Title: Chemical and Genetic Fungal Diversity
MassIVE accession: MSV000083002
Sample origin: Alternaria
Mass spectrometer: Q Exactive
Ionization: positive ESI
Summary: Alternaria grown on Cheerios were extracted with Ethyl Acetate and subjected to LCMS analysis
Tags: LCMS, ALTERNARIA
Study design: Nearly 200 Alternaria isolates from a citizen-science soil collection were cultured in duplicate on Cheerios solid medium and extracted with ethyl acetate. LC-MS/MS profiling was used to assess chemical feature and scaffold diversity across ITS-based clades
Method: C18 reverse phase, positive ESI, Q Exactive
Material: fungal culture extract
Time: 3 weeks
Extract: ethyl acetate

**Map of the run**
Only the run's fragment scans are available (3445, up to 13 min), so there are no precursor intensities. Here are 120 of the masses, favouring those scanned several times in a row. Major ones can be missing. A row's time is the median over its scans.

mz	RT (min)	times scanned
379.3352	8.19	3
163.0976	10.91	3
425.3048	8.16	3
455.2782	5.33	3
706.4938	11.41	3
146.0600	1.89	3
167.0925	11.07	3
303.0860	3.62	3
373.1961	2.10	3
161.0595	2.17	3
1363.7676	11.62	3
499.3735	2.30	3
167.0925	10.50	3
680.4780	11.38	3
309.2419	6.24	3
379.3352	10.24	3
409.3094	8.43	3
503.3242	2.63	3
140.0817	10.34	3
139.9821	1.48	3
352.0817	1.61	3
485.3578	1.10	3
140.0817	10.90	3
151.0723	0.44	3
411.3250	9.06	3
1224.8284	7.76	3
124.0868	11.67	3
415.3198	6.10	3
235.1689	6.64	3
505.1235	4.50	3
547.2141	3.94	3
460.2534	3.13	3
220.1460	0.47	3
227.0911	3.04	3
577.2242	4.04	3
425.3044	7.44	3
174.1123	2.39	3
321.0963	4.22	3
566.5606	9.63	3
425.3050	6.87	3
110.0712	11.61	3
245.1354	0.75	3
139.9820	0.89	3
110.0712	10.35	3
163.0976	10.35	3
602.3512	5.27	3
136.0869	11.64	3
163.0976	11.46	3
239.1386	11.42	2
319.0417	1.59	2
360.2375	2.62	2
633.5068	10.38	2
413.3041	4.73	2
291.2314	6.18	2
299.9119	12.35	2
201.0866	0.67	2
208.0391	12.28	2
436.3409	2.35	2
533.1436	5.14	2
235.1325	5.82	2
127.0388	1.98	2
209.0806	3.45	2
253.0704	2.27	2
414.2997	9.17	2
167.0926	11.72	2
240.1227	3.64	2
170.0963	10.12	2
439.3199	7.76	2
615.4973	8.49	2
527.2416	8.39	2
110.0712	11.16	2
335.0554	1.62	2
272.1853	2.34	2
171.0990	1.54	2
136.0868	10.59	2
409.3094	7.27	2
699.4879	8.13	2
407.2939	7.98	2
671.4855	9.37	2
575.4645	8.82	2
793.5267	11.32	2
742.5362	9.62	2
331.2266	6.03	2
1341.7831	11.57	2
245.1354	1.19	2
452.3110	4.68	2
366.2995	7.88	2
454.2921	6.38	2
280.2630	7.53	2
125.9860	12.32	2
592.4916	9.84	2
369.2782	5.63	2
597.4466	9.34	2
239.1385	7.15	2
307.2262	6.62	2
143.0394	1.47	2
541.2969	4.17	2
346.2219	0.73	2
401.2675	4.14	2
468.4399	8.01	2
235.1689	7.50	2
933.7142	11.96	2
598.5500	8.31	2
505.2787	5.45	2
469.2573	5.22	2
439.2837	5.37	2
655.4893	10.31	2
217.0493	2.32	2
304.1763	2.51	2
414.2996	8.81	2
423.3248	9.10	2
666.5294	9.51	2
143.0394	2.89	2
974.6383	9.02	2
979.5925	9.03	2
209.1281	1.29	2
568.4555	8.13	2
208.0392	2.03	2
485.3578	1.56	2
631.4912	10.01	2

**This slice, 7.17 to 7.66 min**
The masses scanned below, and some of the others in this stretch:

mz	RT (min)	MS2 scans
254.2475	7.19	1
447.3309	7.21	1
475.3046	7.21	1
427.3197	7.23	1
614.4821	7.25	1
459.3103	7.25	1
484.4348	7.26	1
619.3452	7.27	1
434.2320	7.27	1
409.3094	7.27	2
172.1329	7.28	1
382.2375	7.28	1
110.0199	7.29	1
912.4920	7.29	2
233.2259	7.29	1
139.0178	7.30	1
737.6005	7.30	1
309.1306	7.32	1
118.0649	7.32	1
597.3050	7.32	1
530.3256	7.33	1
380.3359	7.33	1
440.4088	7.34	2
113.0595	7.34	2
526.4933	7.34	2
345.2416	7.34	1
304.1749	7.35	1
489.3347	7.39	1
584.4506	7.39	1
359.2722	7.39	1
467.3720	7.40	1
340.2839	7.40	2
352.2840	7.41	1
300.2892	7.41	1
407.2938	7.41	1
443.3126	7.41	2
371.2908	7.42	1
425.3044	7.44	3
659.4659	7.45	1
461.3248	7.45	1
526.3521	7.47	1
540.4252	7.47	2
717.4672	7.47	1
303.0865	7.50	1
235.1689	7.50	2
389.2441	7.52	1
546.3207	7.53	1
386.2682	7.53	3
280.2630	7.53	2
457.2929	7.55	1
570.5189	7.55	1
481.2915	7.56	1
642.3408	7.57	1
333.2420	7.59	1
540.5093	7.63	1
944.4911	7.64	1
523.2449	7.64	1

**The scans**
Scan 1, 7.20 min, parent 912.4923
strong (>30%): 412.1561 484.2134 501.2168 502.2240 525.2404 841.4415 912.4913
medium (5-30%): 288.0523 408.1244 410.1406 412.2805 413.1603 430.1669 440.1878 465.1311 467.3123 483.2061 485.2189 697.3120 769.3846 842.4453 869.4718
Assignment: Unknown.

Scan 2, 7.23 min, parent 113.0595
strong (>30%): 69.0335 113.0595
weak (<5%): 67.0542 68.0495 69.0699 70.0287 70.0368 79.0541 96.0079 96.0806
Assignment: Tentatively (Hydroxyethyl)methacrylate, C=C(C)C(=O)OCCO (C6H10O3, [M+H-H2O]+). Estimated probability 0.67.
Possible structures for C6H10O3 [M+H-H2O]+ (probability): (Hydroxyethyl)methacrylate, C=C(C)C(=O)OCCO: 67%; other: 33%
Peak formulas, by exact mass: m/z 69.0335 C4H5O+ (loss of C2H4O); m/z 69.0699 C5H9+ (loss of CO2); m/z 113.0595 C6H9O2+ precursor

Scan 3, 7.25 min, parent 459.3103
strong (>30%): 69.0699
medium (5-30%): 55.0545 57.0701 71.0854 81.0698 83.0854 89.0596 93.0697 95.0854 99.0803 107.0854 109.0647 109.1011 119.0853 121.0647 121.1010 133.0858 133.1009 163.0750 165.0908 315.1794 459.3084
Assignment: C28H43O5+; most likely C28H42O5 as [M+H]+. No structure assigned. Estimated probability 0.75.
Peak formulas, by exact mass: m/z 55.0545 C4H7+; m/z 57.0701 C4H9+; m/z 69.0699 C5H9+; m/z 71.0854 C5H11+; m/z 81.0698 C6H9+; m/z 83.0854 C6H11+; m/z 93.0697 C7H9+; m/z 95.0854 C7H11+; m/z 99.0803 C6H11O+; m/z 107.0854 C8H11+; m/z 109.0647 C7H9O+; m/z 109.1011 C8H13+; m/z 119.0853 C9H11+; m/z 121.0647 C8H9O+; m/z 133.1009 C10H13+; m/z 163.0750 C10H11O2+; m/z 165.0908 C10H13O2+; m/z 459.3084 C28H43O5+ precursor

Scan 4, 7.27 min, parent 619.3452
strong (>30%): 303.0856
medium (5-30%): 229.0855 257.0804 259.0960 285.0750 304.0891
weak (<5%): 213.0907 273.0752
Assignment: Best ion formula, uncertain: C32H52NaO10+. Another ion of the same compound would help confirm this. Estimated probability 0.54.
Peak formulas, by exact mass: m/z 229.0855 C14H13O3+; m/z 257.0804 C15H13O4+; m/z 259.0960 C15H15O4+; m/z 273.0752 C15H13O5+; m/z 285.0750 C16H13O5+; m/z 303.0856 C16H15O6+

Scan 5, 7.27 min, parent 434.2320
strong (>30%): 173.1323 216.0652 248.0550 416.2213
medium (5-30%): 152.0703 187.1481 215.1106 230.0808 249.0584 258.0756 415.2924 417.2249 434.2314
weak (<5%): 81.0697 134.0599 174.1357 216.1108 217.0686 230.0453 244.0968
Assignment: C27H32NO4+; most likely C27H31NO4 as [M+H]+. No structure assigned. Estimated probability 0.88.
Possible structures for C27H31NO4 [M+H]+ (probability): Ilicicolin H, CC=CC1C(C(=O)c2c(O)ncc(-c3ccc(O)cc3)c2O)C=C(C)C2CCC(C)CC21: 50%; CC1CCC2C(C=CC(C)C2(C)C=CC(=O)c2c(O)c(-c3ccc(O)cc3)c[nH]c2=O)C1: 8%; other: 42%
Peak formulas, by exact mass: m/z 152.0703 C8H10NO2+; m/z 173.1323 C13H17+; m/z 187.1481 C14H19+; m/z 216.0652 C12H10NO3+; m/z 230.0808 C13H12NO3+; m/z 244.0968 C14H14NO3+ (loss of C13H18O); m/z 258.0756 C14H12NO4+ (loss of C13H20); m/z 416.2213 C27H30NO3+ (loss of H2O); m/z 434.2314 C27H32NO4+ precursor

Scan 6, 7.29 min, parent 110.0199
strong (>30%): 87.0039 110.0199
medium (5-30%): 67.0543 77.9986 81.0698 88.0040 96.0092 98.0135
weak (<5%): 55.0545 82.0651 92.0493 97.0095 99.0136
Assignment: Likely inorganic or metal-containing ion. This scan alone may not settle the call. Estimated probability 0.89.

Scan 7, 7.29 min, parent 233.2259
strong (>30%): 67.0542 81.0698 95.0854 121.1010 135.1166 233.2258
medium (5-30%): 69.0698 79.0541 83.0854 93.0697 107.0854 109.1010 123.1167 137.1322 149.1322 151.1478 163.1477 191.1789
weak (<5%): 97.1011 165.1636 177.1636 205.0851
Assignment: Composition C17H29+; not identified further. Estimated probability 1.00.
Peak formulas, by exact mass: m/z 67.0542 C5H7+ (loss of C12H22); m/z 69.0698 C5H9+ (loss of C12H20); m/z 79.0541 C6H7+ (loss of C11H22); m/z 81.0698 C6H9+ (loss of C11H20); m/z 83.0854 C6H11+ (loss of C11H18); m/z 93.0697 C7H9+ (loss of C10H20); m/z 95.0854 C7H11+ (loss of C10H18); m/z 97.1011 C7H13+ (loss of C10H16); m/z 107.0854 C8H11+ (loss of C9H18); m/z 109.1010 C8H13+ (loss of C9H16); m/z 123.1167 C9H15+ (loss of C8H14); m/z 135.1166 C10H15+ (loss of C7H14); m/z 137.1322 C10H17+ (loss of C7H12); m/z 149.1322 C11H17+ (loss of C6H12); m/z 151.1478 C11H19+ (loss of C6H10); m/z 163.1477 C12H19+ (loss of C5H10); m/z 165.1636 C12H21+ (loss of C5H8); m/z 177.1636 C13H21+ (loss of C4H8); m/z 191.1789 C14H23+ (loss of C3H6); m/z 233.2258 C17H29+ precursor

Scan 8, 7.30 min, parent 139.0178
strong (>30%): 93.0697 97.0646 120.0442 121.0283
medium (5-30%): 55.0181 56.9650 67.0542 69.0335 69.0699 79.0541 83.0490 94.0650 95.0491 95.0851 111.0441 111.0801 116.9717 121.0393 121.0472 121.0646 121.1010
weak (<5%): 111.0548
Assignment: No confident match or formula.

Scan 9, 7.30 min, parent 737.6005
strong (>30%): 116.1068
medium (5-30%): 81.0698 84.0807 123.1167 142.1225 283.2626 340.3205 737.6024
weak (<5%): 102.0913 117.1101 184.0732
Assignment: Ranked ion formulas (unconfirmed): C43H81N2O7+ 0.14. Small ions: 142.1225 C8H16NO+, 123.1167 C9H15+, 116.1068 C6H14NO+, 84.0807 C5H10N+, 81.0698 C6H9+.

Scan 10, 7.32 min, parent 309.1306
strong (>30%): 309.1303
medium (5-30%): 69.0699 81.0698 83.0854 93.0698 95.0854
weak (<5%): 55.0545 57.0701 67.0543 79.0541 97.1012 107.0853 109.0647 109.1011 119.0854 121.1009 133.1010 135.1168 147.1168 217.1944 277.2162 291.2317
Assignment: C14H22NaO6+; most likely C14H22O6 as [M+Na]+. No structure assigned. Estimated probability 0.80.
Peak formulas, by exact mass: m/z 55.0545 C4H7+; m/z 57.0701 C4H9+; m/z 67.0543 C5H7+; m/z 69.0699 C5H9+; m/z 79.0541 C6H7+; m/z 81.0698 C6H9+; m/z 83.0854 C6H11+; m/z 93.0698 C7H9+; m/z 95.0854 C7H11+; m/z 97.1012 C7H13+; m/z 107.0853 C8H11+; m/z 109.0647 C7H9O+; m/z 109.1011 C8H13+; m/z 119.0854 C9H11+ (loss of C5H11NaO6); m/z 133.1010 C10H13+ (loss of C4H9NaO6); m/z 135.1168 C10H15+ (loss of C4H7NaO6); m/z 147.1168 C11H15+ (loss of C3H7NaO6); m/z 309.1303 C14H22NaO6+ precursor

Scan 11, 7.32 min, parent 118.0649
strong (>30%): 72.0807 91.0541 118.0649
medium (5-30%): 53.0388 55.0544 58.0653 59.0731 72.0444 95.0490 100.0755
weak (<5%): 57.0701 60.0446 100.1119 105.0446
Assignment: Best ion formula, uncertain: C8H8N+.

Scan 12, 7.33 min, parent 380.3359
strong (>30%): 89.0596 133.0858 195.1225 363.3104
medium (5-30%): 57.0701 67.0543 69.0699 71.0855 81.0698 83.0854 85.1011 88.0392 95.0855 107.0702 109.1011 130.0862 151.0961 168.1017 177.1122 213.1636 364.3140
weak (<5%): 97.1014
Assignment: Likely 3,6,9,12-Tetraoxatetracosan-1-ol, CCCCCCCCCCCCOCCOCCOCCOCCO or a close isomer (C20H42O5, [M+NH4]+). Estimated probability 0.73.
Peak formulas, by exact mass: m/z 57.0701 C4H9+; m/z 67.0543 C5H7+; m/z 69.0699 C5H9+; m/z 71.0855 C5H11+; m/z 81.0698 C6H9+; m/z 83.0854 C6H11+; m/z 85.1011 C6H13+; m/z 95.0855 C7H11+; m/z 97.1014 C7H13+; m/z 107.0702 C4H11O3+; m/z 109.1011 C8H13+; m/z 151.0961 C6H15O4+; m/z 195.1225 C8H19O5+ (loss of C12H27N); m/z 363.3104 C20H43O5+ (loss of NH3)

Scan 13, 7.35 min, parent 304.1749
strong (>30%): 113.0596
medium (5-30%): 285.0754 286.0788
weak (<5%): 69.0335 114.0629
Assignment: Tentatively C=C(C)C(=O)OCCOCCOCCOC(=O)C(=C)C or a related isomer (C14H22O6, [M+NH4]+). Estimated probability 0.52. Likely class: Carboxylic acids and derivatives.
Possible structures for C14H22O6 [M+NH4]+ (probability): C=C(C)C(=O)OCCOCCOCCOC(=O)C(=C)C: 42%; other: 58%
Peak formulas, by exact mass: m/z 113.0596 C6H9O2+ (loss of C8H17NO4)

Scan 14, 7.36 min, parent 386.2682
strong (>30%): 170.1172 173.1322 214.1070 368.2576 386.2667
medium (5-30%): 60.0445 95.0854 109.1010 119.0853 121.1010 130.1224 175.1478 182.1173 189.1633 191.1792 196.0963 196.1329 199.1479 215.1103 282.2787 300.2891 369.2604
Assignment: C24H36NO3+; most likely C24H35NO3 as [M+H]+. No structure assigned. Estimated probability 0.91.
Peak formulas, by exact mass: m/z 60.0445 C2H6NO+; m/z 95.0854 C7H11+; m/z 109.1010 C8H13+; m/z 119.0853 C9H11+; m/z 130.1224 C7H16NO+; m/z 170.1172 C9H16NO2+; m/z 173.1322 C13H17+; m/z 175.1478 C13H19+; m/z 182.1173 C10H16NO2+; m/z 189.1633 C14H21+ (loss of C10H15NO3); m/z 191.1792 C14H23+ (loss of C10H13NO3); m/z 196.0963 C10H14NO3+ (loss of C14H22); m/z 196.1329 C11H18NO2+ (loss of C13H18O); m/z 199.1479 C15H19+ (loss of C9H17NO3); m/z 368.2576 C24H34NO2+ (loss of H2O); m/z 386.2667 C24H36NO3+ precursor

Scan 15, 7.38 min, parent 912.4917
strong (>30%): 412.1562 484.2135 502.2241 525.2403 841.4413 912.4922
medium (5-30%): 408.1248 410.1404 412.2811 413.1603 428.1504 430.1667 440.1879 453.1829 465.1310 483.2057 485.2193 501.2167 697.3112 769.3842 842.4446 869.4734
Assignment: No annotation.

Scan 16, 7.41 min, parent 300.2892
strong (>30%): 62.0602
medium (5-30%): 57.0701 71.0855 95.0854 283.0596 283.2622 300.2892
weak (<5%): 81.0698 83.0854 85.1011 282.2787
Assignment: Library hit: Palmitoylethanolamide; C18H37NO2; [M+H]+; CCCCCCCCCCCCCCCC(=O)NCCO. Chain, branch and double-bond positions are not determined.
Peak formulas, by exact mass: m/z 57.0701 C4H9+; m/z 62.0602 C2H8NO+; m/z 71.0855 C5H11+; m/z 81.0698 C6H9+; m/z 83.0854 C6H11+; m/z 85.1011 C6H13+; m/z 95.0854 C7H11+; m/z 282.2787 C18H36NO+ (loss of H2O); m/z 283.2622 C18H35O2+ (loss of NH3); m/z 300.2892 C18H38NO2+ precursor

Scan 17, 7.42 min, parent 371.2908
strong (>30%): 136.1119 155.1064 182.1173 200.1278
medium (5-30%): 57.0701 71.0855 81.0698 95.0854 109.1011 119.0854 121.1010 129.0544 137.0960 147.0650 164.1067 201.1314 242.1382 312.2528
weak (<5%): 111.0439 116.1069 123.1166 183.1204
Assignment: Composition C20H39N2O4+; not identified further. Estimated probability 0.95. Likely class: Fatty Acyls.
Peak formulas, by exact mass: m/z 57.0701 C4H9+; m/z 71.0855 C5H11+; m/z 81.0698 C6H9+; m/z 95.0854 C7H11+; m/z 109.1011 C8H13+; m/z 111.0439 C6H7O2+; m/z 116.1069 C6H14NO+; m/z 119.0854 C9H11+; m/z 123.1166 C9H15+; m/z 129.0544 C6H9O3+; m/z 136.1119 C9H14N+; m/z 137.0960 C9H13O+; m/z 147.0650 C6H11O4+; m/z 155.1064 C9H15O2+; m/z 164.1067 C10H14NO+; m/z 182.1173 C10H16NO2+ (loss of C10H23NO2); m/z 200.1278 C10H18NO3+ (loss of C10H21NO); m/z 242.1382 C12H20NO4+ (loss of C8H19N); m/z 312.2528 C18H34NO3+ (loss of C2H5NO)

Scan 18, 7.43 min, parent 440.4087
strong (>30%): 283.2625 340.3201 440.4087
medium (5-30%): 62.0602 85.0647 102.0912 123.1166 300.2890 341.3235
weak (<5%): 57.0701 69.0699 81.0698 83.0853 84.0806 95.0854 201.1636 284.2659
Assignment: C27H54NO3+; most likely C27H53NO3 as [M+H]+. No structure assigned. Estimated probability 0.97. Likely class: Fatty Acyls.
Possible structures for C27H53NO3 [M+H]+ (probability): CCCCCCCCCCCCCCCC(=O)OCCN1C(C)(C)CC(O)CC1(C)C (in silico): 20%; other: 80%
Peak formulas, by exact mass: m/z 57.0701 C4H9+; m/z 62.0602 C2H8NO+; m/z 69.0699 C5H9+; m/z 81.0698 C6H9+; m/z 83.0853 C6H11+; m/z 84.0806 C5H10N+; m/z 85.0647 C5H9O+; m/z 102.0912 C5H12NO+; m/z 123.1166 C9H15+; m/z 283.2625 C18H35O2+ (loss of C9H19NO); m/z 300.2890 C18H38NO2+ (loss of C9H16O); m/z 340.3201 C21H42NO2+ (loss of C6H12O); m/z 440.4087 C27H54NO3+ precursor

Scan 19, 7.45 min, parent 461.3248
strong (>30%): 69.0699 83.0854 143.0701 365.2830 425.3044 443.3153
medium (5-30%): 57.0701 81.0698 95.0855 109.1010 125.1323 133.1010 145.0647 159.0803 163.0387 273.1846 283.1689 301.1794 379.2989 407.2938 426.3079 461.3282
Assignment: Composition C28H45O5+; not identified further. Estimated probability 0.99.
Peak formulas, by exact mass: m/z 57.0701 C4H9+; m/z 69.0699 C5H9+; m/z 81.0698 C6H9+; m/z 83.0854 C6H11+; m/z 95.0855 C7H11+; m/z 109.1010 C8H13+; m/z 125.1323 C9H17+; m/z 133.1010 C10H13+; m/z 143.0701 C7H11O3+; m/z 145.0647 C10H9O+; m/z 159.0803 C11H11O+; m/z 163.0387 C9H7O3+; m/z 273.1846 C18H25O2+ (loss of C10H20O3); m/z 301.1794 C19H25O3+ (loss of C9H20O2); m/z 365.2830 C26H37O+; m/z 379.2989 C27H39O+; m/z 407.2938 C28H39O2+ (loss of 3 H2O); m/z 425.3044 C28H41O3+ (loss of 2 H2O); m/z 443.3153 C28H43O4+ (loss of H2O); m/z 461.3282 C28H45O5+ precursor

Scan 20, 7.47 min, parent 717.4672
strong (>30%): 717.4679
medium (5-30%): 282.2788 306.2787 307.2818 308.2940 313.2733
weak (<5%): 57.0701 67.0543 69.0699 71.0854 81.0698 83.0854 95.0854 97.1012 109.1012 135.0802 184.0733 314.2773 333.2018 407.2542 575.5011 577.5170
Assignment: Small ions: 135.0802 C9H11O+, 109.1012 C8H13+, 97.1012 C7H13+, 95.0854 C7H11+, 83.0854 C6H11+, 81.0698 C6H9+, 71.0854 C5H11+, 69.0699 C5H9+, 67.0543 C5H7+, 57.0701 C4H9+.

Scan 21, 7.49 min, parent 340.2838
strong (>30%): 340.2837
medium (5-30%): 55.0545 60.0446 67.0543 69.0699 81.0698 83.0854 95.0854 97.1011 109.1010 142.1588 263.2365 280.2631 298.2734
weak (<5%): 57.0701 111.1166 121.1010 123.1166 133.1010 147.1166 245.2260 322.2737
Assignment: C20H38NO3+; most likely C20H37NO3 as [M+H]+. No structure assigned. Estimated probability 0.79. Likely class: Fatty Acyls.
Peak formulas, by exact mass: m/z 55.0545 C4H7+; m/z 57.0701 C4H9+; m/z 60.0446 C2H6NO+; m/z 67.0543 C5H7+; m/z 69.0699 C5H9+; m/z 81.0698 C6H9+; m/z 83.0854 C6H11+; m/z 95.0854 C7H11+; m/z 97.1011 C7H13+; m/z 109.1010 C8H13+; m/z 111.1166 C8H15+; m/z 123.1166 C9H15+; m/z 133.1010 C10H13+; m/z 142.1588 C9H20N+ (loss of C11H18O3); m/z 147.1166 C11H15+; m/z 245.2260 C18H29+; m/z 263.2365 C18H31O+ (loss of C2H7NO2); m/z 280.2631 C18H34NO+ (loss of C2H4O2); m/z 298.2734 C18H36NO2+ (loss of C2H2O); m/z 322.2737 C20H36NO2+ (loss of H2O); m/z 340.2837 C20H38NO3+ precursor

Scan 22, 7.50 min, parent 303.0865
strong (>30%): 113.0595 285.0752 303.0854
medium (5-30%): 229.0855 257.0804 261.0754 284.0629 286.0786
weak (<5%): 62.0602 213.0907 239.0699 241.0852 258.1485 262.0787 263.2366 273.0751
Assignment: C16H15O6+; most likely C16H14O6 as [M+H]+. No structure assigned. Estimated probability 0.89.
Peak formulas, by exact mass: m/z 113.0595 C6H9O2+ (loss of C10H6O4); m/z 213.0907 C14H13O2+ (loss of C2H2O4); m/z 229.0855 C14H13O3+ (loss of C2H2O3); m/z 257.0804 C15H13O4+ (loss of CH2O2); m/z 261.0754 C14H13O5+ (loss of C2H2O); m/z 273.0751 C15H13O5+ (loss of CH2O); m/z 285.0752 C16H13O5+ (loss of H2O); m/z 303.0854 C16H15O6+ precursor

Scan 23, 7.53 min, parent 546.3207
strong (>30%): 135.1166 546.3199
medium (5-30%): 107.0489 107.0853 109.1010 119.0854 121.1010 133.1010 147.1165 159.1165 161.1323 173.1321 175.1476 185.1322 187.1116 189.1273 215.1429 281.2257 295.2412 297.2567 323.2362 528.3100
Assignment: Composition C34H44NO5+; not identified further. Estimated probability 0.98.
Peak formulas, by exact mass: m/z 107.0489 C7H7O+; m/z 107.0853 C8H11+; m/z 109.1010 C8H13+; m/z 119.0854 C9H11+; m/z 133.1010 C10H13+; m/z 135.1166 C10H15+; m/z 147.1165 C11H15+; m/z 159.1165 C12H15+; m/z 161.1323 C12H17+; m/z 173.1321 C13H17+; m/z 175.1476 C13H19+; m/z 185.1322 C14H17+; m/z 187.1116 C13H15O+; m/z 189.1273 C13H17O+; m/z 215.1429 C15H19O+; m/z 281.2257 C21H29+; m/z 295.2412 C22H31+; m/z 297.2567 C22H33+; m/z 323.2362 C23H31O+; m/z 528.3100 C34H42NO4+ (loss of H2O); m/z 546.3199 C34H44NO5+ precursor

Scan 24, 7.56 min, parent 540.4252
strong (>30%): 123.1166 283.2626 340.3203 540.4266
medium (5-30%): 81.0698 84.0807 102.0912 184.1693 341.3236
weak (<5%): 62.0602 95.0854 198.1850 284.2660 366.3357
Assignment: C31H58NO6+; most likely C31H57NO6 as [M+H]+. No structure assigned. Estimated probability 0.95. Likely class: Fatty Acyls.
Possible structures for C31H57NO6 [M+H]+ (probability): CCCCCCCCCCCCCCCC(=O)OCCN1C(C)(C)CC(OC(=O)CCC(=O)O)CC1(C)C (in silico): 23%; other: 77%
Peak formulas, by exact mass: m/z 62.0602 C2H8NO+; m/z 81.0698 C6H9+; m/z 84.0807 C5H10N+; m/z 102.0912 C5H12NO+; m/z 123.1166 C9H15+; m/z 184.1693 C11H22NO+; m/z 198.1850 C12H24NO+; m/z 283.2626 C18H35O2+; m/z 340.3203 C21H42NO2+; m/z 366.3357 C23H44NO2+ (loss of C8H14O4); m/z 540.4266 C31H58NO6+ precursor

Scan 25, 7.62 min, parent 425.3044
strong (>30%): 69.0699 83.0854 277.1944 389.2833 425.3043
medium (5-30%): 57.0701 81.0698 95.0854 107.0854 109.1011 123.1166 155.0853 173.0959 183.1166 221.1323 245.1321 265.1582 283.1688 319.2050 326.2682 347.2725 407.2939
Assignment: Composition C28H41O3+; not identified further. Estimated probability 0.97.
Peak formulas, by exact mass: m/z 57.0701 C4H9+; m/z 69.0699 C5H9+; m/z 81.0698 C6H9+; m/z 83.0854 C6H11+; m/z 95.0854 C7H11+; m/z 107.0854 C8H11+; m/z 109.1011 C8H13+; m/z 123.1166 C9H15+; m/z 155.0853 C12H11+; m/z 173.0959 C12H13O+; m/z 183.1166 C14H15+; m/z 221.1323 C17H17+; m/z 265.1582 C19H21O+ (loss of C9H20O2); m/z 277.1944 C21H25+ (loss of C7H16O3); m/z 283.1688 C19H23O2+ (loss of C9H18O); m/z 347.2725 C26H35+ (loss of C2H6O3); m/z 389.2833 C28H37O+ (loss of 2 H2O); m/z 407.2939 C28H39O2+ (loss of H2O); m/z 425.3043 C28H41O3+ precursor

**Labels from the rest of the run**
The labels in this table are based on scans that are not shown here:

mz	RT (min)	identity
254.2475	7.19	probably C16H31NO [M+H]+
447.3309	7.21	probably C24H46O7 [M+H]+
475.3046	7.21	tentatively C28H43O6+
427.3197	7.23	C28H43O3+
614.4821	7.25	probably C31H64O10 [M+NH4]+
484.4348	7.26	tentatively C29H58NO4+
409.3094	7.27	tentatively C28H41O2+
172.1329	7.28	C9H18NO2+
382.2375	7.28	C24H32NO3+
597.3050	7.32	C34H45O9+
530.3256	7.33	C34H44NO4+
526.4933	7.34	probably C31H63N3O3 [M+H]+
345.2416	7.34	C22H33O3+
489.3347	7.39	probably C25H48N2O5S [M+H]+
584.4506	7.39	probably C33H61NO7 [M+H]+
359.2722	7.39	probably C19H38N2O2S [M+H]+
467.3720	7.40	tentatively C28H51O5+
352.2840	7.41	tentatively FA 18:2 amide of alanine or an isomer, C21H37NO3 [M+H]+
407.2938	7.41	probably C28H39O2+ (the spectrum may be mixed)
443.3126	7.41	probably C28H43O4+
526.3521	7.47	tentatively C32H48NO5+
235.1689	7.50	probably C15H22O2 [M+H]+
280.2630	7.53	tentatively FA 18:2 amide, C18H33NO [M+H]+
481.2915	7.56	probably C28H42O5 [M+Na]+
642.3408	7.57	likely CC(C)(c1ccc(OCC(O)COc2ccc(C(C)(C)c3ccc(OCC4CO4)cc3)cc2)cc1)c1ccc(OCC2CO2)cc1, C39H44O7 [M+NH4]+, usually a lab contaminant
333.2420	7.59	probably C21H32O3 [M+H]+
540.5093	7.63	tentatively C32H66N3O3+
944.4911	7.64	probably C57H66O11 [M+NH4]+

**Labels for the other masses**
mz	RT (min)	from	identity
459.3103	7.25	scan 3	probably C28H42O5 [M+H]+
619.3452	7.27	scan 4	tentatively C32H52NaO10+
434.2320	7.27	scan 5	probably C27H31NO4 [M+H]+
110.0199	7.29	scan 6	probably an inorganic or metal-containing ion
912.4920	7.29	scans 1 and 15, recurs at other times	not assigned (perhaps background, or a peak's tail)
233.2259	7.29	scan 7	C17H29+
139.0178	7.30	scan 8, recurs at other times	not assigned (perhaps background, or a peak's tail)
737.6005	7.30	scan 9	not assigned
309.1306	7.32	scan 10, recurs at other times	probably C14H22O6 [M+Na]+ (perhaps background, or a peak's tail)
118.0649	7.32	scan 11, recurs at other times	tentatively C8H8N+ (perhaps background, or a peak's tail)
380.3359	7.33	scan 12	likely 3,6,9,12-Tetraoxatetracosan-1-ol or an isomer, C20H42O5 [M+NH4]+, usually a lab contaminant
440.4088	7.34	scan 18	probably C27H53NO3 [M+H]+
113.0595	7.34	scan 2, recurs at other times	tentatively (Hydroxyethyl)methacrylate, C6H10O3 [M+H-H2O]+, usually a lab contaminant (perhaps background, or a peak's tail)
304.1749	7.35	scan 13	tentatively C=C(C)C(=O)OCCOCCOCCOC(=O)C(=C)C or an isomer, C14H22O6 [M+NH4]+, usually a lab contaminant
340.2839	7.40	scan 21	probably C20H37NO3 [M+H]+
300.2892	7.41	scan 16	putatively Palmitoylethanolamide or an isomer, C18H37NO2 [M+H]+
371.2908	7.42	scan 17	C20H39N2O4+
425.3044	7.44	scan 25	C28H41O3+
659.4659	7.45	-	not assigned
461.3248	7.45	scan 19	C28H45O5+
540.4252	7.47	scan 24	probably C31H57NO6 [M+H]+
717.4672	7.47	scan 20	not assigned
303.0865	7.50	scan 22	probably C16H14O6 [M+H]+
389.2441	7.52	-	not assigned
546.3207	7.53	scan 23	C34H44NO5+
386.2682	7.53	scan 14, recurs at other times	probably C24H35NO3 [M+H]+ (perhaps background, or a peak's tail)
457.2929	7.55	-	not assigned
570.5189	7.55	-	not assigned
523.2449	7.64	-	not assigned